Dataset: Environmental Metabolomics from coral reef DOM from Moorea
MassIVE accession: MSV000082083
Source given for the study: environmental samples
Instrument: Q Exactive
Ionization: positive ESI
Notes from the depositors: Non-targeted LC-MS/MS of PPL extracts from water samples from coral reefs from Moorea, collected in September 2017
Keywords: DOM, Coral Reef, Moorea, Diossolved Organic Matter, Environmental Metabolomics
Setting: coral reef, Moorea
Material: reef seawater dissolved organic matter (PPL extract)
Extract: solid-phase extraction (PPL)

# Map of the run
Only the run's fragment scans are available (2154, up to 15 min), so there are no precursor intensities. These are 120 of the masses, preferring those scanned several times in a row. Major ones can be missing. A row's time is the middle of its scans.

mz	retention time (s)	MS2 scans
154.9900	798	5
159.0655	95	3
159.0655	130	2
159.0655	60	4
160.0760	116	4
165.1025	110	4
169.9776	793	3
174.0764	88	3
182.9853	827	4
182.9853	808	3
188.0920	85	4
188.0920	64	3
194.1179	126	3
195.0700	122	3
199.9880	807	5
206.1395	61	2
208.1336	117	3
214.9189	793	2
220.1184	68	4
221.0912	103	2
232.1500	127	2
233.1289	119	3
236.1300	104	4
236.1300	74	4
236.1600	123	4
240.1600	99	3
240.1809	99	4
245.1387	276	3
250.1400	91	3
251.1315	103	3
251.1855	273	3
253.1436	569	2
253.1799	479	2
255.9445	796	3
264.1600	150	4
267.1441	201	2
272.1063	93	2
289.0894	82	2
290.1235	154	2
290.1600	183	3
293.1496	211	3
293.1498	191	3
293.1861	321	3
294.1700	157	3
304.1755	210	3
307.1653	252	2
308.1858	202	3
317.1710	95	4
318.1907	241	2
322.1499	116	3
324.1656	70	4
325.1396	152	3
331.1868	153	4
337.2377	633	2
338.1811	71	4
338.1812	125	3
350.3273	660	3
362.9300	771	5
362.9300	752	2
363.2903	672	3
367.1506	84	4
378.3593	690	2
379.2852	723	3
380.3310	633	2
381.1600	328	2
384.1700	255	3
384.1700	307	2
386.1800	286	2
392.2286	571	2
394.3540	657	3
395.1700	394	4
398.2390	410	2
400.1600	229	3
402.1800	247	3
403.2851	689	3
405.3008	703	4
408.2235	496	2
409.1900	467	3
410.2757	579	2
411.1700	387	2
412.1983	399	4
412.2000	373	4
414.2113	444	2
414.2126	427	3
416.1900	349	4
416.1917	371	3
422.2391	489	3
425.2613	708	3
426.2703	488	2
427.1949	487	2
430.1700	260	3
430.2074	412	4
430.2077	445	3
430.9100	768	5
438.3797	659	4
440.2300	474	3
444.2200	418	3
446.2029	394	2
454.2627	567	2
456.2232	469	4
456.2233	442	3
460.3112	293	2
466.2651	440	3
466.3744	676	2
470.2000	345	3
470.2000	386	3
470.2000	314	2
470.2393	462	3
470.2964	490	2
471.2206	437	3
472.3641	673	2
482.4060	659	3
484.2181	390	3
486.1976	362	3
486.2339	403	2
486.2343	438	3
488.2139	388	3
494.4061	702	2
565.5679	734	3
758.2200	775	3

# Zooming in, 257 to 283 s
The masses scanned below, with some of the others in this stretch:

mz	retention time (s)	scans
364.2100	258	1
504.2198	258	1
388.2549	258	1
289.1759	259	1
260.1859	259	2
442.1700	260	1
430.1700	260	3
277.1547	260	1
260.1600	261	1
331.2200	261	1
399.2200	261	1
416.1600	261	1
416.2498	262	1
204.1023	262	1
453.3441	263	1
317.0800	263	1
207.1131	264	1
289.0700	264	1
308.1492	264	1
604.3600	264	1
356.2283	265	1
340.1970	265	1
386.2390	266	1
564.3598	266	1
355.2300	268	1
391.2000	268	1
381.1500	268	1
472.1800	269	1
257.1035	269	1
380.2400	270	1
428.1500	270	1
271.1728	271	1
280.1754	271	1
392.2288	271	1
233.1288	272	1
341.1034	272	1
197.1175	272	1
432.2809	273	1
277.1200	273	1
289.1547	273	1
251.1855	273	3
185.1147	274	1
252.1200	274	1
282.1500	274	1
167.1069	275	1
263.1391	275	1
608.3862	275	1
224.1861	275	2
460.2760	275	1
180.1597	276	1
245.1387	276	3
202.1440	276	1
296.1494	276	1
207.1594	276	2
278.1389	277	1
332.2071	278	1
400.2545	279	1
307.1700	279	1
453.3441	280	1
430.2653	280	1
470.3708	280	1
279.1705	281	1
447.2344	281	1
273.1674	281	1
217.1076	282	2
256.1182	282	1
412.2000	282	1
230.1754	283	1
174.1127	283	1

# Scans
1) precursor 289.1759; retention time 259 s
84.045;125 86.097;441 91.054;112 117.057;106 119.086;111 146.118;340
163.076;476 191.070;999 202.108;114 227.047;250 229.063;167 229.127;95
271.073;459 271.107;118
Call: Composition C13H25N2O5+; not identified further. This scan alone may not settle the call.

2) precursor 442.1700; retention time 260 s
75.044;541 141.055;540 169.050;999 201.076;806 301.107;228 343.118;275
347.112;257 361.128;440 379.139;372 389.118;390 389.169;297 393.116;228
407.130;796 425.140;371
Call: Best ion formula, uncertain: C20H28NO10+. Estimated probability 0.64.
Peak formulas, by exact mass: 389.169: C17H27NO9+•; 379.139: C19H23O8+ loss of CH5NO2; 361.128: C19H21O7+; 343.118: C19H19O6+; 301.107: C17H17O5+; 201.076: C9H13O5+; 169.050: C8H9O4+; 141.055: C7H9O3+; 75.044: C3H7O2+

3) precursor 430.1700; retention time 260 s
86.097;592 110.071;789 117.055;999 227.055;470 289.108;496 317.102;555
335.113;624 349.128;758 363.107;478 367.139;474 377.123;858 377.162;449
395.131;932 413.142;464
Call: Composition C19H28NO10+; not identified further. Estimated probability 1.00.
Peak formulas, by exact mass: 377.123: C19H21O8+ loss of 2 H2O + NH3; 367.139: C18H23O8+ loss of CH5NO2; 363.107: C18H19O8+; 349.128: C18H21O7+; 335.113: C17H19O7+; 317.102: C17H17O6+; 289.108: C16H17O5+; 227.055: C10H11O6+; 117.055: C5H9O3+

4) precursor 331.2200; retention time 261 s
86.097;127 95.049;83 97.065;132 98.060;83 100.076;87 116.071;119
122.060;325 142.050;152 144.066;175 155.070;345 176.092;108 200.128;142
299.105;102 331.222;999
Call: Fragments with one fitting formula: 122.060 C7H8NO+, 116.071 C5H10NO2+, 100.076 C5H10NO+, 98.060 C5H8NO+, 97.065 C6H9O+, 95.049 C6H7O+, 86.097 C5H12N+. Possible markers: 86.097 (leucine or isoleucine immonium). Formula: undetermined. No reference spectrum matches.

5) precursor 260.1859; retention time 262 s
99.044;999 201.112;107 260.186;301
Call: Composition C13H26NO4+; not identified further. Estimated probability 1.00.
Peak formulas, by exact mass: 260.186: C13H26NO4+ (precursor); 201.112: C10H17O4+ loss of C3H9N; 99.044: C5H7O2+ loss of C8H19NO2
Structure candidates for C13H26NO4 [M]+, most likely first: [4-carboxy-3-(3-methylbutanoyloxy)butyl]-trimethylazanium, CC(C)CC(=O)OC(CC[N+](C)(C)C)CC(=O)O 0.09; (4-carboxy-3-pentanoyloxybutyl)-trimethylazanium, CCCCC(=O)OC(CC[N+](C)(C)C)CC(=O)O 0.05; not listed 0.86

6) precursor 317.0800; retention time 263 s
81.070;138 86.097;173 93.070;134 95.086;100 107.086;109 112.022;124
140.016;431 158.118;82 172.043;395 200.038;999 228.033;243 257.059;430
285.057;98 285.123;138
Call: C12H17N2O6S+; most likely C12H16N2O6S as [M+H]+. No structure assigned. Estimated probability 0.89. Class: Carboxylic acids and derivatives.
Peak formulas, by exact mass: 257.059: C10H13N2O4S+ loss of C2H4O2; 228.033: C9H10NO4S+ loss of C3H7NO2; 200.038: C8H10NO3S+ loss of C4H7NO3; 172.043: C7H10NO2S+ loss of C5H7NO4; 140.016: C6H6NOS+ loss of C6H11NO5; 112.022: C5H6NS+; 107.086: C8H11+; 95.086: C7H11+; 93.070: C7H9+; 86.097: C5H12N+; 81.070: C6H9+
Structure candidates for C12H16N2O6S [M+H]+, most likely first: COC(=O)CNC(=O)C1CSC2(C(=O)OC)CCC(=O)N12 (in silico) 0.11; not listed 0.89

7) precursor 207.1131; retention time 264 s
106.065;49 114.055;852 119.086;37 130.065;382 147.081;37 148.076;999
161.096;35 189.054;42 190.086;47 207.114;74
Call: [M+H]+ of C11H14N2O2; best candidate, uncertain: N-Acetylkynuramine, CC(=O)NCCC(=O)c1ccccc1N. Estimated probability 0.65.
Peak formulas, by exact mass: 207.114: C11H15N2O2+ (precursor); 190.086: C11H12NO2+ loss of NH3; 148.076: C9H10NO+ loss of C2H5NO; 130.065: C9H8N+ loss of C2H7NO2; 114.055: C5H8NO2+ loss of C6H7N; 106.065: C7H8N+ loss of C4H7NO2
Structure candidates for C11H14N2O2 [M+H]+, most likely first: N-Acetylkynuramine, CC(=O)NCCC(=O)c1ccccc1N 0.65; not listed 0.35

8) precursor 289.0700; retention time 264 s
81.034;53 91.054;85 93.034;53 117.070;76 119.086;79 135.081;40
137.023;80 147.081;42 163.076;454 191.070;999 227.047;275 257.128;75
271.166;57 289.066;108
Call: Fragments with one fitting formula: 119.086 C9H11+, 117.070 C9H9+, 93.034 C6H5O+, 91.054 C7H7+, 81.034 C5H5O+. Formula: undetermined. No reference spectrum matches.

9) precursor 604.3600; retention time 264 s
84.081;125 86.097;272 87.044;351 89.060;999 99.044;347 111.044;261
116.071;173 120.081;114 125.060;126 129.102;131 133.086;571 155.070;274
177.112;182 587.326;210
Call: Candidate ion formulas, none certain: C32H50N3O8+, score 0.59. Under C32H50N3O8+: peaks explained: 155.070 C8H11O3+, 129.102 C6H13N2O+, 125.060 C7H9O2+, 120.081 C8H10N+, 116.071 C5H10NO2+, 111.044 C6H7O2+, 99.044 C5H7O2+, 87.044 C4H7O2+, 86.097 C5H12N+, 84.081 C5H10N+. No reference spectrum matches.

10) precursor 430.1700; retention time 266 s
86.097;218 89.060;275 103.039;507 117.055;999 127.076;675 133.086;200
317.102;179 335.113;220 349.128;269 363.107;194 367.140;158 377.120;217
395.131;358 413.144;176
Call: Composition C19H28NO10+; not identified further. Estimated probability 1.00.
Peak formulas, by exact mass: 413.144: C19H25O10+ loss of NH3; 367.140: C18H23O8+ loss of CH5NO2; 363.107: C18H19O8+; 349.128: C18H21O7+; 335.113: C17H19O7+; 317.102: C17H17O6+; 133.086: C6H13O3+; 127.076: C7H11O2+; 117.055: C5H9O3+; 103.039: C4H7O3+; 89.060: C4H9O2+

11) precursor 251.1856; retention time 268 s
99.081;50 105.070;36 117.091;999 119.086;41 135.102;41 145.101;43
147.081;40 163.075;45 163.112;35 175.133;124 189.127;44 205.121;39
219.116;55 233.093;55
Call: C12H27O5+; most likely C12H26O5 as [M+H]+. No structure assigned. Estimated probability 0.98. Class: Organooxygen compounds.
Peak formulas, by exact mass: 175.133: C9H19O3+ loss of C3H8O2; 135.102: C6H15O3+ loss of C6H12O2; 119.086: C9H11+; 117.091: C6H13O2+ loss of C6H14O3; 99.081: C6H11O+

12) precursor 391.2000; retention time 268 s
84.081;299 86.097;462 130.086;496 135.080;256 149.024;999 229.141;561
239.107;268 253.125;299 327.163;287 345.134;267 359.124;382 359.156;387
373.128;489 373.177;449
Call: Fragments with one fitting formula: 135.080 C9H11O+, 130.086 C6H12NO2+, 86.097 C5H12N+, 84.081 C5H10N+. Possible markers: 86.097 (leucine or isoleucine immonium), 84.081 (lysine or pipecolate immonium). Formula: undetermined. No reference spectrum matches.

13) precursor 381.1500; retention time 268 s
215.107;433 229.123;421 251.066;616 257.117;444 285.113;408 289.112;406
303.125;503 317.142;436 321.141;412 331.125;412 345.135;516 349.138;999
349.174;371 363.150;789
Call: Formula: undetermined. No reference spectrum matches.

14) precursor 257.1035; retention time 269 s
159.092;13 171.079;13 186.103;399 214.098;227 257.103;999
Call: Likely Lumiflavin, Cc1cc2nc3c(O)nc(=O)nc-3n(C)c2cc1C (C13H12N4O2, [M+H]+). Estimated probability 0.82.
Peak formulas, by exact mass: 257.103: C13H13N4O2+ (precursor); 214.098: C12H12N3O+ loss of HNCO; 186.103: C11H12N3+ loss of C2HNO2
Structure candidates for C13H12N4O2 [M+H]+, most likely first: Lumiflavin, Cc1cc2nc3c(O)nc(=O)nc-3n(C)c2cc1C 0.82; not listed 0.18

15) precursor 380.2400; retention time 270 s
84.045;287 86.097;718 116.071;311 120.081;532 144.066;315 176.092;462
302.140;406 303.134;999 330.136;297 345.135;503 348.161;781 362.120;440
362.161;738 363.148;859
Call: Fragments with one fitting formula: 144.066 C6H10NO3+, 120.081 C8H10N+, 116.071 C5H10NO2+, 86.097 C5H12N+, 84.045 C4H6NO+. Possible markers: 120.081 (phenylalanine immonium), 86.097 (leucine or isoleucine immonium), 84.045 (glutamate or glutamine fragment). Formula: undetermined. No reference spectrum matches.

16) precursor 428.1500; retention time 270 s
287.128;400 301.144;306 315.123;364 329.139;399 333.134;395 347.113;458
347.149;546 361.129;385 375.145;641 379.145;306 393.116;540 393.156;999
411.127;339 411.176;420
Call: Likely metal adduct ion. Estimated probability 0.62.

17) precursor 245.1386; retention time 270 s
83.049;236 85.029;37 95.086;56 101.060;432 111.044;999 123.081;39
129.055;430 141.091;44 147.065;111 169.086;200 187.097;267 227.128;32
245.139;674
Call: Composition C12H21O5+; not identified further. Estimated probability 0.99.
Peak formulas, by exact mass: 245.139: C12H21O5+ (precursor); 187.097: C9H15O4+ loss of C3H6O; 169.086: C9H13O3+ loss of C3H8O2; 147.065: C6H11O4+ loss of C6H10O; 141.091: C8H13O2+ loss of C4H8O3; 129.055: C6H9O3+ loss of C6H12O2; 111.044: C6H7O2+ loss of C6H14O3; 101.060: C5H9O2+ loss of C7H12O3; 95.086: C7H11+ loss of C5H10O5; 83.049: C5H7O+ loss of C7H14O4

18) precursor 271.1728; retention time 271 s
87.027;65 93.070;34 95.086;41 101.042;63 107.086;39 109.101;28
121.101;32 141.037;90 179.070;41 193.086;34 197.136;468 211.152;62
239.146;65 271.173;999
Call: Mass differences fit CH4O to 239.146, C2H4O2 to 211.152. Candidate ion formulas, none certain: C15H27O2S+, score 0.62. Under C15H27O2S+: peaks explained: 239.146 C14H23OS+, 211.152 C13H23S+, 197.136 C12H21S+, 141.037 C7H9OS+, 121.101 C9H13+, 109.101 C8H13+, 107.086 C8H11+, 101.042 C5H9S+, 95.086 C7H11+, 93.070 C7H9+, 87.027 C4H7S+. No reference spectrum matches.

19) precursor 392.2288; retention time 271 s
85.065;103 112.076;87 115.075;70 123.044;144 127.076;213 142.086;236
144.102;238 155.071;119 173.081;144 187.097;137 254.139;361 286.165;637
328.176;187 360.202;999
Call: Mass differences fit CH4O to 360.202. Candidate ion formulas, none certain: C18H34NO8+, score 0.86. Under C18H34NO8+: assigned product ions: 360.202 C17H30NO7+, 328.176 C16H26NO6+, 286.165 C14H24NO5+, 187.097 C9H15O4+, 173.081 C8H13O4+, 155.071 C8H11O3+, 127.076 C7H11O2+, 123.044 C7H7O2+, 115.075 C6H11O2+, 85.065 C5H9O+. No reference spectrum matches.

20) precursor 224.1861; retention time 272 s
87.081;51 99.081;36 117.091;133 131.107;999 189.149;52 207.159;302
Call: C10H26NO4+; most likely C10H22O4 as [M+NH4]+. No structure assigned. Estimated probability 0.99. Class: Organooxygen compounds.
Peak formulas, by exact mass: 207.159: C10H23O4+ loss of NH3; 189.149: C10H21O3+ loss of H2O + NH3; 131.107: C7H15O2+; 117.091: C6H13O2+; 87.081: C5H11O+
Structure candidates for C10H22O4 [M+NH4]+, most likely first: COCC(C)OCC(C)OCC(C)O 0.08; 3-[3-(3-methoxypropoxy)propoxy]propan-1-ol, COCCCOCCCOCCCO 0.07; 1-[1-(2-methoxypropoxy)propan-2-yloxy]propan-2-ol, COC(C)COCC(C)OCC(C)O 0.07; 1-[2-(2-methoxypropoxy)propoxy]propan-2-ol, COC(C)COC(C)COCC(C)O 0.03; not listed 0.75

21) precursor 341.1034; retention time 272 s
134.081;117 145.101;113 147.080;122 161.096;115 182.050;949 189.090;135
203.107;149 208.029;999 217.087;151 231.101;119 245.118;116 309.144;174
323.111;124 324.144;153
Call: Fragments with one fitting formula: 145.101 C11H13+, 134.081 C5H12NO3+. Formula: undetermined. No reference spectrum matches.

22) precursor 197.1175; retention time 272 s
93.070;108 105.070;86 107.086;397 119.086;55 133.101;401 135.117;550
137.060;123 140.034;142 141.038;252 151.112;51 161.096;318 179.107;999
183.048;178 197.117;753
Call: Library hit: Loliolide; C11H16O3; [M+H]+; CC1(C)CC(O)CC2(C)OC(=O)C=C12.
Peak formulas, by exact mass: 197.117: C11H17O3+ (precursor); 179.107: C11H15O2+ loss of H2O; 161.096: C11H13O+ loss of 2 H2O; 151.112: C10H15O+ loss of CH2O2; 137.060: C8H9O2+ loss of C3H8O; 135.117: C10H15+ loss of CH2O3; 133.101: C10H13+ loss of CH2O2 + H2O; 119.086: C9H11+ loss of C2H6O3; 107.086: C8H11+ loss of C3H6O3; 105.070: C8H9+ loss of C3H8O3; 93.070: C7H9+ loss of C4H8O3

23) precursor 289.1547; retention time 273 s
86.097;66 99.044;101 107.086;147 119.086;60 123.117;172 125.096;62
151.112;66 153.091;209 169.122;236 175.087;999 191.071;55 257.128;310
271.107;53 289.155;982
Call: C16H21N2O3+; most likely C16H20N2O3 as [M+H]+. No structure assigned. This scan alone may not settle the call. Estimated probability 0.79.
Peak formulas, by exact mass: 289.155: C16H21N2O3+ (precursor); 257.128: C15H17N2O2+ loss of CH4O; 191.071: C11H11O3+ loss of C5H10N2; 175.087: C10H11N2O+ loss of C6H10O2; 169.122: C10H17O2+ loss of C6H4N2O; 153.091: C9H13O2+ loss of C7H8N2O; 151.112: C10H15O+ loss of C6H6N2O2; 125.096: C8H13O+ loss of C8H8N2O2; 123.117: C9H15+ loss of C7H6N2O3; 119.086: C9H11+ loss of C7H10N2O3; 107.086: C8H11+ loss of C8H10N2O3; 99.044: C5H7O2+ loss of C11H14N2O; 86.097: C5H12N+

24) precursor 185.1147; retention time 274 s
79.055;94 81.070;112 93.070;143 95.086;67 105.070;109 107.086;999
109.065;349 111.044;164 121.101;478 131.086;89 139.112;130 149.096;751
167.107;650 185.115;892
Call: Best ion formula, uncertain: C8H18NaO3+. Another ion of the same compound would help confirm this.

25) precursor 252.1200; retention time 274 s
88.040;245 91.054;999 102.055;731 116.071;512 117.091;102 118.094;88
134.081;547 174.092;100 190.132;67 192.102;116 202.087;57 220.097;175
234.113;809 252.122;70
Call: Fragments with one fitting formula: 134.081 C5H12NO3+, 117.091 C6H13O2+, 116.071 C5H10NO2+, 102.055 C4H8NO2+, 88.040 C3H6NO2+. Formula: undetermined. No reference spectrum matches.

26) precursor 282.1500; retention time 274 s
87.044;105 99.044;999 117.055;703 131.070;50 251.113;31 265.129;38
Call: Fragments with one fitting formula: 117.055 C5H9O3+, 99.044 C5H7O2+, 87.044 C4H7O2+. Formula: undetermined. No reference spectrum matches.

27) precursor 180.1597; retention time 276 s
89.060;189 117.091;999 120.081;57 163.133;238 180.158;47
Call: [M+NH4]+ of C8H18O3; best candidate, uncertain: Diethylene glycol diethyl ether, CCOCCOCCOCC. Estimated probability 0.54.
Peak formulas, by exact mass: 163.133: C8H19O3+ loss of NH3; 117.091: C6H13O2+; 89.060: C4H9O2+
Structure candidates for C8H18O3 [M+NH4]+, most likely first: Diethylene glycol diethyl ether, CCOCCOCCOCC 0.54; 2,2-diethoxy-1-methoxypropane, CCOC(C)(COC)OCC 0.11; 1,1,2-triethoxyethane, CCOCC(OCC)OCC 0.03; 1,1-diethoxy-2-methoxypropane, CCOC(OCC)C(C)OC 0.03; not listed 0.29

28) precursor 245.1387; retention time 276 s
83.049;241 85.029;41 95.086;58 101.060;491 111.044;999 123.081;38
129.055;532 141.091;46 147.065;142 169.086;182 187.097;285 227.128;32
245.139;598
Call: Composition C12H21O5+; not identified further. Estimated probability 0.99.
Peak formulas, by exact mass: 245.139: C12H21O5+ (precursor); 187.097: C9H15O4+ loss of C3H6O; 169.086: C9H13O3+ loss of C3H8O2; 147.065: C6H11O4+ loss of C6H10O; 141.091: C8H13O2+ loss of C4H8O3; 129.055: C6H9O3+ loss of C6H12O2; 111.044: C6H7O2+ loss of C6H14O3; 101.060: C5H9O2+ loss of C7H12O3; 95.086: C7H11+ loss of C5H10O5; 85.029: C4H5O2+ loss of C8H16O3; 83.049: C5H7O+ loss of C7H14O4

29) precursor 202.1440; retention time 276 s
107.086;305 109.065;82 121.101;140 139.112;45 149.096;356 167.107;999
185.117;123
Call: C10H20NO3+; most likely C10H16O3 as [M+NH4]+. No structure assigned. Estimated probability 0.99. Class: Lactones.
Peak formulas, by exact mass: 185.117: C10H17O3+ loss of NH3; 167.107: C10H15O2+ loss of H2O + NH3; 149.096: C10H13O+ loss of 2 H2O + NH3; 139.112: C9H15O+ loss of CH5NO2; 121.101: C9H13+; 109.065: C7H9O+; 107.086: C8H11+
Structure candidates for C10H16O3 [M+NH4]+, most likely first: CC(=O)CCCCC1CCC(=O)O1 (in silico) 0.17; CC(=O)CCC1CC(=O)OC1(C)C 0.03; 6,6-dimethyl-5-(2-oxopropyl)oxan-2-one, CC(=O)CC1CCC(=O)OC1(C)C 0.03; not listed 0.77

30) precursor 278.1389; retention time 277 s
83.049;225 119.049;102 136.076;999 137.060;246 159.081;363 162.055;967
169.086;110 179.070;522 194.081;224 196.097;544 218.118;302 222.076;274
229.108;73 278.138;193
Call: Composition C15H20NO4+; not identified further. Estimated probability 0.99. Class: Carboxylic acids and derivatives.
Peak formulas, by exact mass: 278.138: C15H20NO4+ (precursor); 222.076: C11H12NO4+ loss of C4H8; 218.118: C13H16NO2+ loss of C2H4O2; 196.097: C10H14NO3+ loss of C5H6O; 194.081: C10H12NO3+ loss of C5H8O; 179.070: C10H11O3+ loss of C5H9NO; 169.086: C9H13O3+ loss of C6H7NO; 162.055: C9H8NO2+ loss of C6H12O2; 159.081: C11H11O+ loss of C4H9NO3; 137.060: C8H9O2+ loss of C7H11NO2; 136.076: C8H10NO+ loss of C7H10O3; 119.049: C8H7O+ loss of C7H13NO3; 83.049: C5H7O+ loss of C10H13NO3

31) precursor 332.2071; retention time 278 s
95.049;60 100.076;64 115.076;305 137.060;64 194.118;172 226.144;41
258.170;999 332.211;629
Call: Candidate ion formulas, none certain: C16H30NO6+, score 0.65. Under C16H30NO6+: fragment formulas: 258.170 C13H24NO4+, 226.144 C12H20NO3+, 137.060 C8H9O2+, 115.076 C6H11O2+, 100.076 C5H10NO+, 95.049 C6H7O+. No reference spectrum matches.

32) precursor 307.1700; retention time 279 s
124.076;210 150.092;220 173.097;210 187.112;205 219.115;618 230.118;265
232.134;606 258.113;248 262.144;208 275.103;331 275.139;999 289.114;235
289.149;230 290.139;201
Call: Formula: undetermined. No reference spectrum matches.

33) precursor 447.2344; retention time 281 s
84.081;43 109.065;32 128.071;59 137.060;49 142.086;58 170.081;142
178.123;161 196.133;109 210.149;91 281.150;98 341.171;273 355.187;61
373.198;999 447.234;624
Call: Best ion formula, uncertain: C20H35N2O9+. Estimated probability 0.72.
Peak formulas, by exact mass: 447.234: C20H35N2O9+ (precursor); 373.198: C17H29N2O7+ loss of C3H6O2; 355.187: C17H27N2O6+ loss of C3H8O3; 341.171: C16H25N2O6+ loss of C4H10O3; 281.150: C14H21N2O4+ loss of C6H14O5; 210.149: C12H20NO2+; 196.133: C11H18NO2+; 178.123: C11H16NO+; 170.081: C8H12NO3+; 142.086: C7H12NO2+; 137.060: C8H9O2+; 128.071: C6H10NO2+; 84.081: C5H10N+

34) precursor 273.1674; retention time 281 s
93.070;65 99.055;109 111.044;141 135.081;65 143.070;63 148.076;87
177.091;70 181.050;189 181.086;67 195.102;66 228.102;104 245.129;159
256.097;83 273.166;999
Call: Fragments with one fitting formula: 99.055 C4H7N2O+, 93.070 C7H9+. Formula: undetermined. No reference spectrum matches.

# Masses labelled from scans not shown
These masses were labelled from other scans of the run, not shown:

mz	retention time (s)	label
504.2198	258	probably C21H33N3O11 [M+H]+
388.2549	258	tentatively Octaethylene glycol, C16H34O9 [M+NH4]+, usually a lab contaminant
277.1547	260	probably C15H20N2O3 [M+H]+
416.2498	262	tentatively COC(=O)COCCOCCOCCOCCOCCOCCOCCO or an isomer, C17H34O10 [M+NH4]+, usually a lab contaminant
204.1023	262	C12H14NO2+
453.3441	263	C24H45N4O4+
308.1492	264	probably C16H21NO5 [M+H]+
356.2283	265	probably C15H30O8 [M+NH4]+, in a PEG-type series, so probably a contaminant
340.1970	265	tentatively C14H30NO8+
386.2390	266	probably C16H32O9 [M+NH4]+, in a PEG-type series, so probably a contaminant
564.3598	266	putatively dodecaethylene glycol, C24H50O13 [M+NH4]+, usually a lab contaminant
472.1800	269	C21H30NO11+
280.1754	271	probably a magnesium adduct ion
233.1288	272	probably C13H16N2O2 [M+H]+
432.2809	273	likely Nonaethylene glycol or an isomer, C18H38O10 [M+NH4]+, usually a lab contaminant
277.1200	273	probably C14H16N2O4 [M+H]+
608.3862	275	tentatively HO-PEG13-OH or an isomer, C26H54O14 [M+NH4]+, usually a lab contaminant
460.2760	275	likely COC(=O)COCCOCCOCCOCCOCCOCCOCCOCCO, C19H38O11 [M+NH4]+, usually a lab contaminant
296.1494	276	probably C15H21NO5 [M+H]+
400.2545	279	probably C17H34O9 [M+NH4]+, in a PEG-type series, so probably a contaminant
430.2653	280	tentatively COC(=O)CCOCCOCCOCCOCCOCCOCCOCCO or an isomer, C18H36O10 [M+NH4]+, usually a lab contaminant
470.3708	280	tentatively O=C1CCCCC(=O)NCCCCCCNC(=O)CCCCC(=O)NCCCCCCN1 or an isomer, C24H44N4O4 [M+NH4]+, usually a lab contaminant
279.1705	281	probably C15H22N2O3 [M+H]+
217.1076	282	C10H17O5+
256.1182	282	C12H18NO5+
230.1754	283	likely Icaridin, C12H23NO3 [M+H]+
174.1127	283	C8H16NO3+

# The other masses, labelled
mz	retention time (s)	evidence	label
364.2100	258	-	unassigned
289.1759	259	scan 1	probably C13H25N2O5+
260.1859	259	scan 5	C13H26NO4+
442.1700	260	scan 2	tentatively C20H28NO10+
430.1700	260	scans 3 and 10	C19H28NO10+
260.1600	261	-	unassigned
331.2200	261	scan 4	unassigned
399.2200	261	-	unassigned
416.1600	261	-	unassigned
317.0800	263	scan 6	probably C12H16N2O6S [M+H]+
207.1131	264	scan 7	tentatively N-Acetylkynuramine, C11H14N2O2 [M+H]+
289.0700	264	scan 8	unassigned
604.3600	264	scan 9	unassigned
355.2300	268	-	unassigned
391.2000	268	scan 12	unassigned
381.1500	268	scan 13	unassigned
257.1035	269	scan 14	likely Lumiflavin, C13H12N4O2 [M+H]+
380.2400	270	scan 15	unassigned
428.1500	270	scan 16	probably a metal adduct ion
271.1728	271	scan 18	unassigned
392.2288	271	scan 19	unassigned
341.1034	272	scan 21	unassigned
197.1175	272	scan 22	putatively Loliolide, C11H16O3 [M+H]+
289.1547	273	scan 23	probably C16H20N2O3 [M+H]+
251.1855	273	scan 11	probably C12H26O5 [M+H]+
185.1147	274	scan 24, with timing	probably [M+Na]+ of the molecule that gives 180.1597 (tentatively Diethylene glycol diethyl ether), usually a lab contaminant
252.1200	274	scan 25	unassigned
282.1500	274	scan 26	unassigned
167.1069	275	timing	probably [M+H-H2O]+ of the molecule that gives 202.1440 (C10H16O3)
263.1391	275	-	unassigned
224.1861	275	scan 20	probably C10H22O4 [M+NH4]+
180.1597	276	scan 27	tentatively Diethylene glycol diethyl ether, C8H18O3 [M+NH4]+, usually a lab contaminant
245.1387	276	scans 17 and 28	C12H21O5+
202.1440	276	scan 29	probably C10H16O3 [M+NH4]+
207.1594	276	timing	probably [M+H]+ of the molecule that gives 224.1861 (C10H22O4)
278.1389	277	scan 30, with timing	probably [M+H-H2O]+ of the molecule that gives 296.1494 (C15H21NO5)
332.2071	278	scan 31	unassigned
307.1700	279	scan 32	unassigned
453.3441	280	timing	probably [M+H]+ of the molecule that gives 470.3708 (tentatively O=C1CCCCC(=O)NCCCCCCNC(=O)CCCCC(=O)NCCCCCCN1 or an isomer), usually a lab contaminant
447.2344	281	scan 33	tentatively C20H35N2O9+
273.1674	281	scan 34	unassigned
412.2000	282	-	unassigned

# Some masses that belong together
- At 275 s, 2 masses probably come from one molecule, C10H22O4: 224.1861 [M+NH4]+ and 207.1594 [M+H]+.
- At 276 s, 2 masses probably come from one molecule, tentatively Diethylene glycol diethyl ether (C8H18O3), usually a lab contaminant: 180.1597 [M+NH4]+ and 185.1147 [M+Na]+.
- At 276 s, 2 masses probably come from one molecule, C10H16O3: 202.1440 [M+NH4]+ and 167.1069 [M+H-H2O]+.
- At 276 s, 2 masses probably come from one molecule, C15H21NO5: 296.1494 [M+H]+ and 278.1389 [M+H-H2O]+.
- At 280 s, 2 masses probably come from one molecule, tentatively O=C1CCCCC(=O)NCCCCCCNC(=O)CCCCC(=O)NCCCCCCN1 or an isomer (C24H44N4O4), usually a lab contaminant: 470.3708 [M+NH4]+ and 453.3441 [M+H]+.